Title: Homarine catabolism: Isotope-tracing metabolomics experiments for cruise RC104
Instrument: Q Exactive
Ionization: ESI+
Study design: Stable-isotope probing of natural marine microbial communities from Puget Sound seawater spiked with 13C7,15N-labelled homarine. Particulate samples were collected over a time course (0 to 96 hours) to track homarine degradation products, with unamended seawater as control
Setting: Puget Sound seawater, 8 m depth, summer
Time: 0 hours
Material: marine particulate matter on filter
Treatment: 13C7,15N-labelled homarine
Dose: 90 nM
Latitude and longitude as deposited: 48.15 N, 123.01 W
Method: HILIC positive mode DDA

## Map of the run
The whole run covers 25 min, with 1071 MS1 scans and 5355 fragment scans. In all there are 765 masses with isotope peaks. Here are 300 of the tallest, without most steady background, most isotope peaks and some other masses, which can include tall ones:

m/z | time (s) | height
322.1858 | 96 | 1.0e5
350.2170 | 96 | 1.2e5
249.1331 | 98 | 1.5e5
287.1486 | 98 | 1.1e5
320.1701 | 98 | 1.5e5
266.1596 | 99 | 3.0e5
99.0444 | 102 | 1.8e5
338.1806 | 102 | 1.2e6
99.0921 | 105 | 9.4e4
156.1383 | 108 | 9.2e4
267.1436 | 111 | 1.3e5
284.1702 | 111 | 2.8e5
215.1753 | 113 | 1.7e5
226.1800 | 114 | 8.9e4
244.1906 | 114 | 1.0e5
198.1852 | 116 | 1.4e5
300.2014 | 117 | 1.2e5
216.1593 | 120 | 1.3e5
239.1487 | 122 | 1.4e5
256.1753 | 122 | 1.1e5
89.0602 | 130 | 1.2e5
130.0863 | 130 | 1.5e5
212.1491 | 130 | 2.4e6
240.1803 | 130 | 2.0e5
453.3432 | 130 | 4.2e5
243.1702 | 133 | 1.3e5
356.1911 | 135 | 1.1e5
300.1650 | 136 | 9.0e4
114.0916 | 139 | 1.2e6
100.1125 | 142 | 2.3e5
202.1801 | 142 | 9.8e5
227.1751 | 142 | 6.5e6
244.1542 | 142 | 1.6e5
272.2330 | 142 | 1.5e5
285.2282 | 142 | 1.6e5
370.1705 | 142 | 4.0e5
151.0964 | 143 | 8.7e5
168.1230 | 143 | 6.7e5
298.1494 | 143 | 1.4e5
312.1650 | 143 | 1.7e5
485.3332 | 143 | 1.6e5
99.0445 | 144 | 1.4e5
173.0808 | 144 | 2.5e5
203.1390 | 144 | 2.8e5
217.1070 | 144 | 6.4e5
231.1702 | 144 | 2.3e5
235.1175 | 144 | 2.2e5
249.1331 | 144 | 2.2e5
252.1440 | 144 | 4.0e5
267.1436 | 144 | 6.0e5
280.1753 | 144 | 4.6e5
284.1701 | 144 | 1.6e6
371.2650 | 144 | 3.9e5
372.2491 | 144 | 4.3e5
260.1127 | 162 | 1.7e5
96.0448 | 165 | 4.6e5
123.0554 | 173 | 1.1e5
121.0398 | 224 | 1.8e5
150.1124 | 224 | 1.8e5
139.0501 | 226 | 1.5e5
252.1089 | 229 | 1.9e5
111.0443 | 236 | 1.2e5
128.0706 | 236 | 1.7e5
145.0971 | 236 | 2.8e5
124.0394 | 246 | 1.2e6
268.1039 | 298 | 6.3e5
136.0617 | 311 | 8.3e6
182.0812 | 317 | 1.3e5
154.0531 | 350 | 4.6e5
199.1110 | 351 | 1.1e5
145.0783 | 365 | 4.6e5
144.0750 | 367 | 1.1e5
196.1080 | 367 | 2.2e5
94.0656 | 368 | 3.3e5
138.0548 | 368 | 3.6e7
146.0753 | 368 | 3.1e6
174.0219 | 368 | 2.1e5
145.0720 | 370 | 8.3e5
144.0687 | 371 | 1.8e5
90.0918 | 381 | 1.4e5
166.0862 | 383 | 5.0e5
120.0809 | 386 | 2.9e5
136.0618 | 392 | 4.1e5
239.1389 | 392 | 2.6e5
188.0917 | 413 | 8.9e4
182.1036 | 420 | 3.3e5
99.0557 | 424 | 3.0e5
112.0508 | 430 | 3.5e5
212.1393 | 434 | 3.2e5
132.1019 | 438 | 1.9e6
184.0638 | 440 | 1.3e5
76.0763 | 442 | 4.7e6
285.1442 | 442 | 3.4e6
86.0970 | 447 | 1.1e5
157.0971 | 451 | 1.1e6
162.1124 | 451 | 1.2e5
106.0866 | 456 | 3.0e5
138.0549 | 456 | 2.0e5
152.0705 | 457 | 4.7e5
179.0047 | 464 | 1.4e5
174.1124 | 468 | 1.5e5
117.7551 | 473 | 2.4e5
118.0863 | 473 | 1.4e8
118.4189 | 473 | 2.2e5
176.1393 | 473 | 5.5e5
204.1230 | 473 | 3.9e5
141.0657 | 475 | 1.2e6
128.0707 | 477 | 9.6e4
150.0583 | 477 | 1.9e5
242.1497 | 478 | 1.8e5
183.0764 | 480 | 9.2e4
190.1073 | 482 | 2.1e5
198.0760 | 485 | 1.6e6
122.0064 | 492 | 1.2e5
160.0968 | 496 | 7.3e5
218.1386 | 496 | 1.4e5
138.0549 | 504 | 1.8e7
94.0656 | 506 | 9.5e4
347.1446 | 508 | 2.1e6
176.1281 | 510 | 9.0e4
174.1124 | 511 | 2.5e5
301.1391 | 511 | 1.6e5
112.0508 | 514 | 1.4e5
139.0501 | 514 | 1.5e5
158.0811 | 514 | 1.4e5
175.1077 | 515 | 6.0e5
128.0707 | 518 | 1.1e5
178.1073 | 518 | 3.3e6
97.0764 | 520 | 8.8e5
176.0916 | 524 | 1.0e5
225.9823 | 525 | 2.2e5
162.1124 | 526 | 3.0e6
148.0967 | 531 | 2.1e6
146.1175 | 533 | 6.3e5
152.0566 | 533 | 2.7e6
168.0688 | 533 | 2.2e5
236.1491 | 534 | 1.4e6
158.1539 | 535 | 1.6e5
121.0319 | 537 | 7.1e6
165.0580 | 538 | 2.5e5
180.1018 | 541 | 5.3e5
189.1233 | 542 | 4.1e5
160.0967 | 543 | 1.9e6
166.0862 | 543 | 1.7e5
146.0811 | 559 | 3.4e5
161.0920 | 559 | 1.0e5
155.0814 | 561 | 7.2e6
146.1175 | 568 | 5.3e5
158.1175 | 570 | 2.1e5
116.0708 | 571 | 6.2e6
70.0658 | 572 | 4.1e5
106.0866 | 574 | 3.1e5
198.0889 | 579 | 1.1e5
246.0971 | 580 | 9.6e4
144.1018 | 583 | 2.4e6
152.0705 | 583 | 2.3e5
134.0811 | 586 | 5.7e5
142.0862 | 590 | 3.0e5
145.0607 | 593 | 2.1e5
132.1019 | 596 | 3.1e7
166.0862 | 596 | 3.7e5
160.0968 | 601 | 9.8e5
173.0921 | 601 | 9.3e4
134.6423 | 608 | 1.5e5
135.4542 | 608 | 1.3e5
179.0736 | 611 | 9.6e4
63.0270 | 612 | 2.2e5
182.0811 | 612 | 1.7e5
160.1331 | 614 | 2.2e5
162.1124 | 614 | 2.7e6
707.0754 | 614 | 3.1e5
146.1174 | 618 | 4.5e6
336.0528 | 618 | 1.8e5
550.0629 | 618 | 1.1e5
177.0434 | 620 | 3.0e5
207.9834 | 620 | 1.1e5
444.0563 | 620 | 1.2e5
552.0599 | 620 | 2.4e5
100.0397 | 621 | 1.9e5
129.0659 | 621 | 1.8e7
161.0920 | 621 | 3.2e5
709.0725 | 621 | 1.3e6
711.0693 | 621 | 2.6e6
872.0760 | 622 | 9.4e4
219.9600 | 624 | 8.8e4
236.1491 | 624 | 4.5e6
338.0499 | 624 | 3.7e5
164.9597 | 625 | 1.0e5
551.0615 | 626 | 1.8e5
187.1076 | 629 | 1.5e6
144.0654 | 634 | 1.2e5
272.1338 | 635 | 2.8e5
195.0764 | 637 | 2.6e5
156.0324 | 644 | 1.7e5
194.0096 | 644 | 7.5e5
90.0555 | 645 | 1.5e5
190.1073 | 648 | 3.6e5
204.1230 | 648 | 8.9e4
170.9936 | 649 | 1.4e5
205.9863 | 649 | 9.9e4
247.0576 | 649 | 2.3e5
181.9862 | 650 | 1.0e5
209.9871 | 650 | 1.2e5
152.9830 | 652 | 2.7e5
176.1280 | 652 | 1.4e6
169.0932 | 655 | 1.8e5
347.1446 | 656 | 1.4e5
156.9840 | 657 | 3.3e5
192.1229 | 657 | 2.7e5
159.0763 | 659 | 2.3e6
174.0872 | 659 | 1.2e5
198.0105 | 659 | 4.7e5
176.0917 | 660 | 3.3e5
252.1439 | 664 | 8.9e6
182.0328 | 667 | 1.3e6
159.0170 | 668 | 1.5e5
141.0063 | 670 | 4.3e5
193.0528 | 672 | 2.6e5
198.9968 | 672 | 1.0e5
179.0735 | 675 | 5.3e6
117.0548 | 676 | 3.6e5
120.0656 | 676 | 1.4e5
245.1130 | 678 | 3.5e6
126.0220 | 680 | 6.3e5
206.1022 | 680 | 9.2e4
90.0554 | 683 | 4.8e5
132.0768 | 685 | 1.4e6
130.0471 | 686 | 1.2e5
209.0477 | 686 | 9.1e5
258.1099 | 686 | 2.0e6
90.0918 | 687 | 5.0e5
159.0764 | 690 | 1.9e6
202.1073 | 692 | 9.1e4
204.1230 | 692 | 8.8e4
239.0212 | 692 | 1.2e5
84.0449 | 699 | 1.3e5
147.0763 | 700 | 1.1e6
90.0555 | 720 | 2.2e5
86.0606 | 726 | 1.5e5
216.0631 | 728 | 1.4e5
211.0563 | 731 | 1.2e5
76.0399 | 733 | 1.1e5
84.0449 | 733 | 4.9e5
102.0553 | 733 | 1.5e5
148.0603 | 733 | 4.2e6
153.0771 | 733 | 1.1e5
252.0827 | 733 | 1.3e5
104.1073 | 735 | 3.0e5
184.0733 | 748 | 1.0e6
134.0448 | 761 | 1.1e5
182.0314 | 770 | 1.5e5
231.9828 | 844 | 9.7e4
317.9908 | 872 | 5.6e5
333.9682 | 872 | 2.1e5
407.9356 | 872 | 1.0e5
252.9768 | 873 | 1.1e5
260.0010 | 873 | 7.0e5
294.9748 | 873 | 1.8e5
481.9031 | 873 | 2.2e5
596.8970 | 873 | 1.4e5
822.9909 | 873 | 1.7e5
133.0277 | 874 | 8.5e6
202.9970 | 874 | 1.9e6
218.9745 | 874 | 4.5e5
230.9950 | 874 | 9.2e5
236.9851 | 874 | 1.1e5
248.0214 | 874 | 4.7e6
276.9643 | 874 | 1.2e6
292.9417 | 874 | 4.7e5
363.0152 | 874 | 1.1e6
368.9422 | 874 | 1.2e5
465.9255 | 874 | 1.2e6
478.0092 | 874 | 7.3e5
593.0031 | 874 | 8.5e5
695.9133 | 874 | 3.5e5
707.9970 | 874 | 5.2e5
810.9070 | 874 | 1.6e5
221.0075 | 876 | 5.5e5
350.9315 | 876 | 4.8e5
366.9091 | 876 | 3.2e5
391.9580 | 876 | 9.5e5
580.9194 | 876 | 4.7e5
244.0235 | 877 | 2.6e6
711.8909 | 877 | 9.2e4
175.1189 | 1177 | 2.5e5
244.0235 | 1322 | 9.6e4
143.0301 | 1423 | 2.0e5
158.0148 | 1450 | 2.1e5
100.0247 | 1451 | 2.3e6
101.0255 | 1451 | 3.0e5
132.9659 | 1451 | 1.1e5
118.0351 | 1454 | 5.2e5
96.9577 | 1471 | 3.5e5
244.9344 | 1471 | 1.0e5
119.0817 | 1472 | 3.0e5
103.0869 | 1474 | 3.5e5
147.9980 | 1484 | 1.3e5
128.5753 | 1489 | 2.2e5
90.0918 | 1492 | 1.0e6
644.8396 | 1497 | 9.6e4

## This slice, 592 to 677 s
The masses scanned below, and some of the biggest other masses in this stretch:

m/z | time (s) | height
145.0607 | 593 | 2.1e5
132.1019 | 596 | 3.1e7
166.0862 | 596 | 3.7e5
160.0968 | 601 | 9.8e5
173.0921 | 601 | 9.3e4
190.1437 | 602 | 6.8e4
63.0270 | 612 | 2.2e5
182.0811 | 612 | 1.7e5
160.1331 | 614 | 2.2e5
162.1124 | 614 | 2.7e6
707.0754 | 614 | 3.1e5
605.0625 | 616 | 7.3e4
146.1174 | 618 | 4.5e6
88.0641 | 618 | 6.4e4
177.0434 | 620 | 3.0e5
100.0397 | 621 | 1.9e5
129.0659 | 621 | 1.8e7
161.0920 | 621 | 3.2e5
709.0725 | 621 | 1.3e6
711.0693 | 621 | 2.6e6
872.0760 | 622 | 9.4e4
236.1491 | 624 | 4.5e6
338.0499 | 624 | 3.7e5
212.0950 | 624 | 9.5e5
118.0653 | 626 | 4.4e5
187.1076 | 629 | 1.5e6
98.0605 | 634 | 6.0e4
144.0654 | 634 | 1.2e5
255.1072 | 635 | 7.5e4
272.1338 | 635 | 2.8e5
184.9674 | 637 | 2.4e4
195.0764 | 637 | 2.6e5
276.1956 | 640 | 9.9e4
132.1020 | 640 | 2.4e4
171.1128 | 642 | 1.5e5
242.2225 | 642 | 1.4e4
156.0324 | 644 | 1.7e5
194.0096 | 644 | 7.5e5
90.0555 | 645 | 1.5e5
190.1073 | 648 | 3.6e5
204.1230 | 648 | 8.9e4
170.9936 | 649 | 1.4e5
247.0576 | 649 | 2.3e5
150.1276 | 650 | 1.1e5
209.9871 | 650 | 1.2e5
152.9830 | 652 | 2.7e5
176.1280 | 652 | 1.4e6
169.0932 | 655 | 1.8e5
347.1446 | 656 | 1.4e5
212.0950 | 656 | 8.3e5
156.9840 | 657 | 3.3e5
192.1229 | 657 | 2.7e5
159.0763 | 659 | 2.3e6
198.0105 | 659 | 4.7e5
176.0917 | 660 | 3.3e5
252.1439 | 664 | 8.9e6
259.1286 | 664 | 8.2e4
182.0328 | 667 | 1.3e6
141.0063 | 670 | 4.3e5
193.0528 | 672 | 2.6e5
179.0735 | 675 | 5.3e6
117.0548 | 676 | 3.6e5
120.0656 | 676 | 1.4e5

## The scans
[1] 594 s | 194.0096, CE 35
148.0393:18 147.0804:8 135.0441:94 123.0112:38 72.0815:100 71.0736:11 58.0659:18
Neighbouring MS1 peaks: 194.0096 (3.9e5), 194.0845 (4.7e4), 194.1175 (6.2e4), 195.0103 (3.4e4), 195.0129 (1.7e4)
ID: Unknown.

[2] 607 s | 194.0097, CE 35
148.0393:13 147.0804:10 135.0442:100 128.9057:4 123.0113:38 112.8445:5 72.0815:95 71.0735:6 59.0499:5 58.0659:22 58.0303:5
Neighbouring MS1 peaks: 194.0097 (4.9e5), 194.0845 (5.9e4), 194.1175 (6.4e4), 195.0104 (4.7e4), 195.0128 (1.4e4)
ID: Unassigned.

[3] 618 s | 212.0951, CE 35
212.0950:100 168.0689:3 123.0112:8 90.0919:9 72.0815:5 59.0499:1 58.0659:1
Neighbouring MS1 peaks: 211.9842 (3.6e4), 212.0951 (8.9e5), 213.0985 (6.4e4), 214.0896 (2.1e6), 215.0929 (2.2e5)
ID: The ion is C7H18NO4S+. (p = 1.00). Class: Organic sulfonic acids and derivatives.
Peaks:
58.0659 = C3H8N+
59.0499 = C3H7O+
72.0815 = C4H10N+
90.0919 = C4H12NO+
123.0112 = C3H7O3S+ (loss of C4H11NO)
168.0689 = C5H14NO3S+ (loss of C2H4O)
212.0950 = C7H18NO4S+ (precursor)

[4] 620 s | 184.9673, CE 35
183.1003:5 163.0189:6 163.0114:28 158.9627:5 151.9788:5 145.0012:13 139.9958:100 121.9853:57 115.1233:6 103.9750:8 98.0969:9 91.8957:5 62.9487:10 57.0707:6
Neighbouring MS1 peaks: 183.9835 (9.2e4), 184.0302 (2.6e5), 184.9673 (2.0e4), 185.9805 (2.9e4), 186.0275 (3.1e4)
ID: Unknown. The spectrum may be mixed.

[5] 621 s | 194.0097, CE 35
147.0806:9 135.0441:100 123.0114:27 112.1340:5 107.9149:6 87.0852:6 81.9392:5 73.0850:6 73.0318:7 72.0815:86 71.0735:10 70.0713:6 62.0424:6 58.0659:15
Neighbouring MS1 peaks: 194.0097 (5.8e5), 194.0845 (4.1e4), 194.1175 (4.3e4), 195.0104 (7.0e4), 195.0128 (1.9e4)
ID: Not annotated.

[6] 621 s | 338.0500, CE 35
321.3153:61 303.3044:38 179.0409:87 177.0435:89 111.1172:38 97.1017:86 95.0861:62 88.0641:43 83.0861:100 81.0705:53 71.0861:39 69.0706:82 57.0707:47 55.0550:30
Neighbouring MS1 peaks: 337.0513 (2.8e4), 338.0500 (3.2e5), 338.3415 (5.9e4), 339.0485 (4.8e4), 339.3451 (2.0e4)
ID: By mass alone: 111.1172 C8H15+, 97.1017 C7H13+, 95.0861 C7H11+, 83.0861 C6H11+, 81.0705 C6H9+, 71.0861 C5H11+.

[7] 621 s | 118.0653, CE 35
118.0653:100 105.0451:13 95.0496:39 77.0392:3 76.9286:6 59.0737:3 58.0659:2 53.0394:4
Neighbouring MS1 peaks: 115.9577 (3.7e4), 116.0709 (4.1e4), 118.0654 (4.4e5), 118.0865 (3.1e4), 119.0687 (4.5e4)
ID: Ion formula probably C8H8N+.

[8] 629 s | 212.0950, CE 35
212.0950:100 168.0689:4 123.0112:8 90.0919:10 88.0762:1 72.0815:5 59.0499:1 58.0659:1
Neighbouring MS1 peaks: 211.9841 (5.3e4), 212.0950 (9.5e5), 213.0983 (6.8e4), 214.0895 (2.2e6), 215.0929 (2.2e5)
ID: The ion is C7H18NO4S+. (p = 1.00).
Peaks:
58.0659 = C3H8N+
59.0499 = C3H7O+
72.0815 = C4H10N+
88.0762 = C4H10NO+
90.0919 = C4H12NO+
123.0112 = C3H7O3S+ (loss of C4H11NO)
168.0689 = C5H14NO3S+ (loss of C2H4O)
212.0950 = C7H18NO4S+ (precursor)

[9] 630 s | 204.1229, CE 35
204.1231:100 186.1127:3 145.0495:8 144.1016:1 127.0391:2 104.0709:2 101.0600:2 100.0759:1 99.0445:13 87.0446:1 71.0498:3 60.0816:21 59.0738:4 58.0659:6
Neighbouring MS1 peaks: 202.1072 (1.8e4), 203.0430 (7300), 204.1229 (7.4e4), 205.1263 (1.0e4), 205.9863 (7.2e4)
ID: The ion is C9H18NO4+. (p = 1.00).
Peaks:
58.0659 = C3H8N+
60.0816 = C3H10N+
71.0498 = C4H7O+
87.0446 = C4H7O2+
99.0445 = C5H7O2+
100.0759 = C5H10NO+
101.0600 = C5H9O2+
104.0709 = C4H10NO2+
127.0391 = C6H7O3+
144.1016 = C7H14NO2+ (loss of C2H4O2)
145.0495 = C6H9O4+ (loss of C3H9N)
186.1127 = C9H16NO3+ (loss of H2O)
204.1231 = C9H18NO4+ (precursor)

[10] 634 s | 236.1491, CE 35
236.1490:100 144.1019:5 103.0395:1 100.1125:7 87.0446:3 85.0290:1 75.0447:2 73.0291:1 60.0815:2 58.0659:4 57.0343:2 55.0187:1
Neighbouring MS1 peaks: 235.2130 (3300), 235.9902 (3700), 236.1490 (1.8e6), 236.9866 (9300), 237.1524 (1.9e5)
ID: The ion is C10H22NO5+. (p = 0.96).
Peaks:
55.0187 = C3H3O+
57.0343 = C3H5O+
58.0659 = C3H8N+
60.0815 = C3H10N+
73.0291 = C3H5O2+
75.0447 = C3H7O2+
85.0290 = C4H5O2+
87.0446 = C4H7O2+
100.1125 = C6H14N+
103.0395 = C4H7O3+
144.1019 = C7H14NO2+ (loss of C3H8O3)
236.1490 = C10H22NO5+ (precursor)

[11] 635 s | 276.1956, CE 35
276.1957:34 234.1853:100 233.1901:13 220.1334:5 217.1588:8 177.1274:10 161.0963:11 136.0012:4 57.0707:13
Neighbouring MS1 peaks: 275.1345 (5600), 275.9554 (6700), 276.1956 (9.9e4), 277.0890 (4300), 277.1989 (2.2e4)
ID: The ion is C17H26NO2+. (p = 0.93).
Possible structures for C17H25NO2 [M+H]+ (probability):
CC(C)(C)c1cc(C2CC(=O)N2)cc(C(C)(C)C)c1O (in silico) (10%)
3-(3,5-ditert-butyl-2-hydroxyphenyl)prop-2-enamide, CC(C)(C)c1cc(C=CC(N)=O)c(O)c(C(C)(C)C)c1 (3%)
other (87%)
Peaks:
57.0707 = C4H9+
161.0963 = C11H13O+
177.1274 = C12H17O+ (loss of C5H9NO)
217.1588 = C15H21O+ (loss of C2H5NO)
220.1334 = C13H18NO2+ (loss of C4H8)
233.1901 = C16H25O+ (loss of HNCO)
234.1853 = C15H24NO+ (loss of C2H2O)
276.1957 = C17H26NO2+ (precursor)

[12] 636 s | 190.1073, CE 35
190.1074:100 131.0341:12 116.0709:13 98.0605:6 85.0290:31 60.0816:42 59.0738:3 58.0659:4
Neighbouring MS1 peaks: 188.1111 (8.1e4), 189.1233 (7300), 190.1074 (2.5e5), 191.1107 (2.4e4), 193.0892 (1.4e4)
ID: The ion is C8H16NO4+. (p = 1.00).
Peaks:
58.0659 = C3H8N+
60.0816 = C3H10N+
85.0290 = C4H5O2+
98.0605 = C5H8NO+ (loss of C3H8O3)
116.0709 = C5H10NO2+ (loss of C3H6O2)
131.0341 = C5H7O4+ (loss of C3H9N)
190.1074 = C8H16NO4+ (precursor)

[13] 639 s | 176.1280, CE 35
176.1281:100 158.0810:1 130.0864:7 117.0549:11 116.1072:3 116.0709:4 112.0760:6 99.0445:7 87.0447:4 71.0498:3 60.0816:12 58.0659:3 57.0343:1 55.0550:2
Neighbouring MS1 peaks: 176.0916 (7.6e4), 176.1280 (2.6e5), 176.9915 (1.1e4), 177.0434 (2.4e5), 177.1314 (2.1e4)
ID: The ion is C8H18NO3+. (p = 1.00).
Peaks:
55.0550 = C4H7+
57.0343 = C3H5O+
58.0659 = C3H8N+
60.0816 = C3H10N+
71.0498 = C4H7O+
87.0447 = C4H7O2+ (loss of C4H11NO)
99.0445 = C5H7O2+
112.0760 = C6H10NO+
116.0709 = C5H10NO2+ (loss of C3H8O)
116.1072 = C6H14NO+ (loss of C2H4O2)
117.0549 = C5H9O3+ (loss of C3H9N)
130.0864 = C6H12NO2+ (loss of C2H6O)
176.1281 = C8H18NO3+ (precursor)

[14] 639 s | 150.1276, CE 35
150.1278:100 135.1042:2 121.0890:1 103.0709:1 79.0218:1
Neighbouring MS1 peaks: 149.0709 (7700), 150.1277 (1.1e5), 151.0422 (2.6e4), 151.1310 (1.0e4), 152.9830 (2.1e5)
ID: The ion is C10H16N+. (p = 0.97).
Peaks:
121.0890 = C8H11N+•
135.1042 = C9H13N+•
150.1278 = C10H16N+ (precursor)

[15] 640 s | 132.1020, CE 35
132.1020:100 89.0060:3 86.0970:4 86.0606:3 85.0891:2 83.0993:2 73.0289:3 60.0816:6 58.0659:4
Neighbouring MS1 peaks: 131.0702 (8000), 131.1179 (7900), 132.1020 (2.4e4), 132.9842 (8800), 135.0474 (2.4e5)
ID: The ion is C6H14NO2+. (p = 0.99).
Peaks:
58.0659 = C3H8N+ (loss of C3H6O2)
60.0816 = C3H10N+ (loss of C3H4O2)
73.0289 = C3H5O2+ (loss of C3H9N)
86.0606 = C4H8NO+ (loss of C2H6O)
86.0970 = C5H12N+ (loss of CH2O2)
132.1020 = C6H14NO2+ (precursor)

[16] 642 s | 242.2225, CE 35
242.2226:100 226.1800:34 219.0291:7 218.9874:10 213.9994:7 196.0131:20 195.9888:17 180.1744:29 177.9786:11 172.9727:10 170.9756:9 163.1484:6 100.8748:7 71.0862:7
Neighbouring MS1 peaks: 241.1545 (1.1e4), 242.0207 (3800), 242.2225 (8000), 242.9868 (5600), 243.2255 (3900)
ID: By mass alone: 71.0862 C5H11+.

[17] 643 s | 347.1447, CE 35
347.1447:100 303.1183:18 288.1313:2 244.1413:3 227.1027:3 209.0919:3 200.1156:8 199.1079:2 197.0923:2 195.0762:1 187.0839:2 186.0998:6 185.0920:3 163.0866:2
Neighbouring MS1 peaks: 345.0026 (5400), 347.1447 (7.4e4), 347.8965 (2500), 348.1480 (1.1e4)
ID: C14H22N2O8, seen as [M+H]+. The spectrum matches Porphyra-334, COC1=C(NC(C(=O)O)C(C)O)CC(O)(CO)CC1=NCC(=O)O (MSI level 2).
Peaks:
163.0866 = C9H11N2O+
185.0920 = C8H13N2O3+
195.0762 = C9H11N2O3+
197.0923 = C9H13N2O3+
199.1079 = C9H15N2O3+
209.0919 = C10H13N2O3+
227.1027 = C10H15N2O4+
347.1447 = C14H23N2O8+ (precursor)

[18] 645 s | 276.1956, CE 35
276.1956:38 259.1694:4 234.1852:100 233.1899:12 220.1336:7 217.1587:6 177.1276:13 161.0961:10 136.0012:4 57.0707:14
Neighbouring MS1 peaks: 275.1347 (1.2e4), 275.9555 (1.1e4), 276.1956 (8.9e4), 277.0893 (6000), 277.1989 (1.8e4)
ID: The ion is C17H26NO2+. (p = 0.93).
Possible structures for C17H25NO2 [M+H]+ (probability):
CC(C)(C)c1cc(C2CC(=O)N2)cc(C(C)(C)C)c1O (in silico) (10%)
3-(3,5-ditert-butyl-2-hydroxyphenyl)prop-2-enamide, CC(C)(C)c1cc(C=CC(N)=O)c(O)c(C(C)(C)C)c1 (3%)
other (87%)
Peaks:
57.0707 = C4H9+
161.0961 = C11H13O+
177.1276 = C12H17O+ (loss of C5H9NO)
217.1587 = C15H21O+ (loss of C2H5NO)
220.1336 = C13H18NO2+ (loss of C4H8)
233.1899 = C16H25O+ (loss of HNCO)
234.1852 = C15H24NO+ (loss of C2H2O)
259.1694 = C17H23O2+ (loss of NH3)
276.1956 = C17H26NO2+ (precursor)

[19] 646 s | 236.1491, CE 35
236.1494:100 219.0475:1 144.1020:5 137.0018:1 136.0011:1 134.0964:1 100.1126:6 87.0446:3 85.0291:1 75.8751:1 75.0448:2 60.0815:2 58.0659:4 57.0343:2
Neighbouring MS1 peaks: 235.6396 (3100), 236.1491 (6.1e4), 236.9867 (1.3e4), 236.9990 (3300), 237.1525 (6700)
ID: The ion is C10H22NO5+. (p = 0.96).
Peaks:
57.0343 = C3H5O+
58.0659 = C3H8N+
60.0815 = C3H10N+
75.0448 = C3H7O2+
85.0291 = C4H5O2+
87.0446 = C4H7O2+
100.1126 = C6H14N+
134.0964 = C9H12N+
144.1020 = C7H14NO2+ (loss of C3H8O3)
236.1494 = C10H22NO5+ (precursor)

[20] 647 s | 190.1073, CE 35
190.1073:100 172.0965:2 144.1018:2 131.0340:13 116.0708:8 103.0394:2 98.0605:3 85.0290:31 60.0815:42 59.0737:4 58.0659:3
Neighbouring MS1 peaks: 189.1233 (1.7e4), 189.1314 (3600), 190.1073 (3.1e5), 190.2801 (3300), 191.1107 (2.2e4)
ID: The ion is C8H16NO4+. (p = 1.00).
Peaks:
58.0659 = C3H8N+
60.0815 = C3H10N+
85.0290 = C4H5O2+
98.0605 = C5H8NO+ (loss of C3H8O3)
103.0394 = C4H7O3+ (loss of C4H9NO)
116.0708 = C5H10NO2+ (loss of C3H6O2)
131.0340 = C5H7O4+ (loss of C3H9N)
144.1018 = C7H14NO2+ (loss of CH2O2)
172.0965 = C8H14NO3+ (loss of H2O)
190.1073 = C8H16NO4+ (precursor)

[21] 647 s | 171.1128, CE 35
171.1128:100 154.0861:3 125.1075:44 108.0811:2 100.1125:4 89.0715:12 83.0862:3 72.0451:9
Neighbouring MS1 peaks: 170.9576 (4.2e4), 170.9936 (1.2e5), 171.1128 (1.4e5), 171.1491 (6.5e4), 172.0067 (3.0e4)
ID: The ion is C8H15N2O2+. (p = 0.99).
Peaks:
72.0451 = C3H6NO+ (loss of C5H9NO)
83.0862 = C6H11+ (loss of C2H4N2O2)
89.0715 = C3H9N2O+ (loss of C5H6O)
100.1125 = C6H14N+ (loss of C2HNO2)
108.0811 = C7H10N+ (loss of CH5NO2)
125.1075 = C7H13N2+ (loss of CH2O2)
154.0861 = C8H12NO2+ (loss of NH3)
171.1128 = C8H15N2O2+ (precursor)

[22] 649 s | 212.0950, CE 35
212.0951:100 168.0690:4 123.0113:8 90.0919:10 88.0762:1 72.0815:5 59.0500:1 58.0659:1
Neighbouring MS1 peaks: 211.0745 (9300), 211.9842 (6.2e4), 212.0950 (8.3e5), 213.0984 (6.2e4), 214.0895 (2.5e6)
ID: The ion is C7H18NO4S+. (p = 1.00). Class: Organic sulfonic acids and derivatives.
Peaks:
58.0659 = C3H8N+
59.0500 = C3H7O+
72.0815 = C4H10N+
88.0762 = C4H10NO+
90.0919 = C4H12NO+
123.0113 = C3H7O3S+ (loss of C4H11NO)
168.0690 = C5H14NO3S+ (loss of C2H4O)
212.0951 = C7H18NO4S+ (precursor)

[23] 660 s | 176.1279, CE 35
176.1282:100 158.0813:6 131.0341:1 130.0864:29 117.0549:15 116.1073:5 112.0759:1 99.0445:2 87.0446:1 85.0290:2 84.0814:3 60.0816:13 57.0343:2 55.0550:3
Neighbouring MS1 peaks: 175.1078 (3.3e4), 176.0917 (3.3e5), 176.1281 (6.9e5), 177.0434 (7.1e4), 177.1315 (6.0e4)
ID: The ion is C8H18NO3+. (p = 1.00).
Peaks:
55.0550 = C4H7+
57.0343 = C3H5O+
60.0816 = C3H10N+
84.0814 = C5H10N+ (loss of C3H8O3)
85.0290 = C4H5O2+
87.0446 = C4H7O2+ (loss of C4H11NO)
99.0445 = C5H7O2+
112.0759 = C6H10NO+
116.1073 = C6H14NO+ (loss of C2H4O2)
117.0549 = C5H9O3+ (loss of C3H9N)
130.0864 = C6H12NO2+ (loss of C2H6O)
176.1282 = C8H18NO3+ (precursor)

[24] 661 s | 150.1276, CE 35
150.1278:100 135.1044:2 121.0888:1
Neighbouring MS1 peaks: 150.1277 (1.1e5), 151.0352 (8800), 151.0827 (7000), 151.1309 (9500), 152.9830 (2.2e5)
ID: The ion is C10H16N+. (p = 1.00).
Peaks:
121.0888 = C8H11N+•
135.1044 = C9H13N+•
150.1278 = C10H16N+ (precursor)

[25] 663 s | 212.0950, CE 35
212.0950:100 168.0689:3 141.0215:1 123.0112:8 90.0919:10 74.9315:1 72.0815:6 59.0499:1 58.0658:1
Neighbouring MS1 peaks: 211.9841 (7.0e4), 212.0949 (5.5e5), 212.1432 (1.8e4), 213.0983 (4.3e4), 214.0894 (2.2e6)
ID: The ion is C7H18NO4S+. (p = 1.00). Class: Organic sulfonic acids and derivatives.
Peaks:
58.0658 = C3H8N+
59.0499 = C3H7O+
72.0815 = C4H10N+
90.0919 = C4H12NO+
123.0112 = C3H7O3S+ (loss of C4H11NO)
141.0215 = C3H9O4S+ (loss of C4H9N)
168.0689 = C5H14NO3S+ (loss of C2H4O)
212.0950 = C7H18NO4S+ (precursor)

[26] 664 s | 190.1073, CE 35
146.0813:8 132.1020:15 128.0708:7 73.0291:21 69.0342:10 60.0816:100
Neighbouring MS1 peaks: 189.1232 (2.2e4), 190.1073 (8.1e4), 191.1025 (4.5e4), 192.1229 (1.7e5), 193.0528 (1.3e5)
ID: The ion is C8H16NO4+. (p = 0.99).
Peaks:
60.0816 = C3H10N+
69.0342 = C4H5O+
73.0291 = C3H5O2+
128.0708 = C6H10NO2+ (loss of C2H6O2)
132.1020 = C6H14NO2+ (loss of C2H2O2)
146.0813 = C6H12NO3+ (loss of C2H4O)

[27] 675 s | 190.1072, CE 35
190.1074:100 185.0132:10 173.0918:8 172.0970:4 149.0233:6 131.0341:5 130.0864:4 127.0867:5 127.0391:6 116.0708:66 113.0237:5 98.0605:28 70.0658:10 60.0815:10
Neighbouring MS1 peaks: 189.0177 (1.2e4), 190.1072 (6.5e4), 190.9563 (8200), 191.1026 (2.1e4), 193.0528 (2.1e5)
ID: The ion is C8H16NO4+. (p = 1.00).
Peaks:
60.0815 = C3H10N+
70.0658 = C4H8N+
98.0605 = C5H8NO+ (loss of C3H8O3)
113.0237 = C5H5O3+
116.0708 = C5H10NO2+ (loss of C3H6O2)
127.0391 = C6H7O3+
130.0864 = C6H12NO2+ (loss of C2H4O2)
131.0341 = C5H7O4+ (loss of C3H9N)
172.0970 = C8H14NO3+ (loss of H2O)
190.1074 = C8H16NO4+ (precursor)

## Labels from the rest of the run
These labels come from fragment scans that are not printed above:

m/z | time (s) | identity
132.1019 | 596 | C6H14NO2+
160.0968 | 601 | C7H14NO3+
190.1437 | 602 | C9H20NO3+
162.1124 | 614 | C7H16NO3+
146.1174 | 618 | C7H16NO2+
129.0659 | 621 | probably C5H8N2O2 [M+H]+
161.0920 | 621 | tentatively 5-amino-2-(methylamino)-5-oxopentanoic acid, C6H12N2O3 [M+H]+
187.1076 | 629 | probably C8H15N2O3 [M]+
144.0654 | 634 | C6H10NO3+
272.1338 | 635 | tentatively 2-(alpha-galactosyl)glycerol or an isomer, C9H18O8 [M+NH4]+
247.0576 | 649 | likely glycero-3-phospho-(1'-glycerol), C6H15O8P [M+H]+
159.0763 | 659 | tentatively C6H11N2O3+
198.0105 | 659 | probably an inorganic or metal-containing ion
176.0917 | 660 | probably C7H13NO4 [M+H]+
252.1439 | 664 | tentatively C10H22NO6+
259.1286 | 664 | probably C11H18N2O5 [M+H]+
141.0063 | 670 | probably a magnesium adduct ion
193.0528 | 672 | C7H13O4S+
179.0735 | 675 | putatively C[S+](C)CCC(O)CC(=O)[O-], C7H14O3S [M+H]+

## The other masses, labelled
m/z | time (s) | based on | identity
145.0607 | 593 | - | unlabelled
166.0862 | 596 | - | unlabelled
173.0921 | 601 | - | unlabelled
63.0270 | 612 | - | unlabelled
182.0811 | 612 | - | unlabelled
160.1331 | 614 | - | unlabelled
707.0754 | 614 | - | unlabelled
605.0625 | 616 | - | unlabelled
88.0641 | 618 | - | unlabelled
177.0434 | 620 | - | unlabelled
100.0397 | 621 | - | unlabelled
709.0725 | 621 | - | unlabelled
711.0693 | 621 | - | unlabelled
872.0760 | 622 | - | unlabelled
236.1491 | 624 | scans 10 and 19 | C10H22NO5+
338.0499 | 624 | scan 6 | unlabelled
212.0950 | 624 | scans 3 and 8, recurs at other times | C7H18NO4S+ (perhaps background, or a peak's tail)
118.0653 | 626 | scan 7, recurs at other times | tentatively C8H8N+ (perhaps background, or a peak's tail)
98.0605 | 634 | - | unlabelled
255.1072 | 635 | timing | probably [M+H]+ of the molecule that gives 272.1338 (tentatively 2-(alpha-galactosyl)glycerol or an isomer)
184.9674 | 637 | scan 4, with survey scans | probably an isotope peak of 182.9703
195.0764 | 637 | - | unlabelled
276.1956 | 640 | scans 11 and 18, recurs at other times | C17H26NO2+ (perhaps background, or a peak's tail)
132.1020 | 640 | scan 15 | C6H14NO2+
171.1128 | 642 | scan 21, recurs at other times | C8H15N2O2+ (perhaps background, or a peak's tail)
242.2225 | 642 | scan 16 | unlabelled
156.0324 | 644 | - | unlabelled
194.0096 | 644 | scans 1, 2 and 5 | unlabelled
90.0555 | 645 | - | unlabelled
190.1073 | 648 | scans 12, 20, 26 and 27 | C8H16NO4+
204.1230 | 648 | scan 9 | C9H18NO4+
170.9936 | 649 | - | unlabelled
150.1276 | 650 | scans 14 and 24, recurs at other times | C10H16N+ (perhaps background, or a peak's tail)
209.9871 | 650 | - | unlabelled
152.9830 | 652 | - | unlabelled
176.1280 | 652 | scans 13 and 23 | C8H18NO3+
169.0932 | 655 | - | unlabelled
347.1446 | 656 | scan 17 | putatively Porphyra-334, C14H22N2O8 [M+H]+
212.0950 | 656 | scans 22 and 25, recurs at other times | C7H18NO4S+ (perhaps background, or a peak's tail)
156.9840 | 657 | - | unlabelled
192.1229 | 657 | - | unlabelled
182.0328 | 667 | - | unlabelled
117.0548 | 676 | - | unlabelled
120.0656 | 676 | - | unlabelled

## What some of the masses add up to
- At 635 s, 2 masses probably come from one molecule, tentatively 2-(alpha-galactosyl)glycerol or an isomer (C9H18O8): 272.1338 [M+NH4]+ and 255.1072 [M+H]+.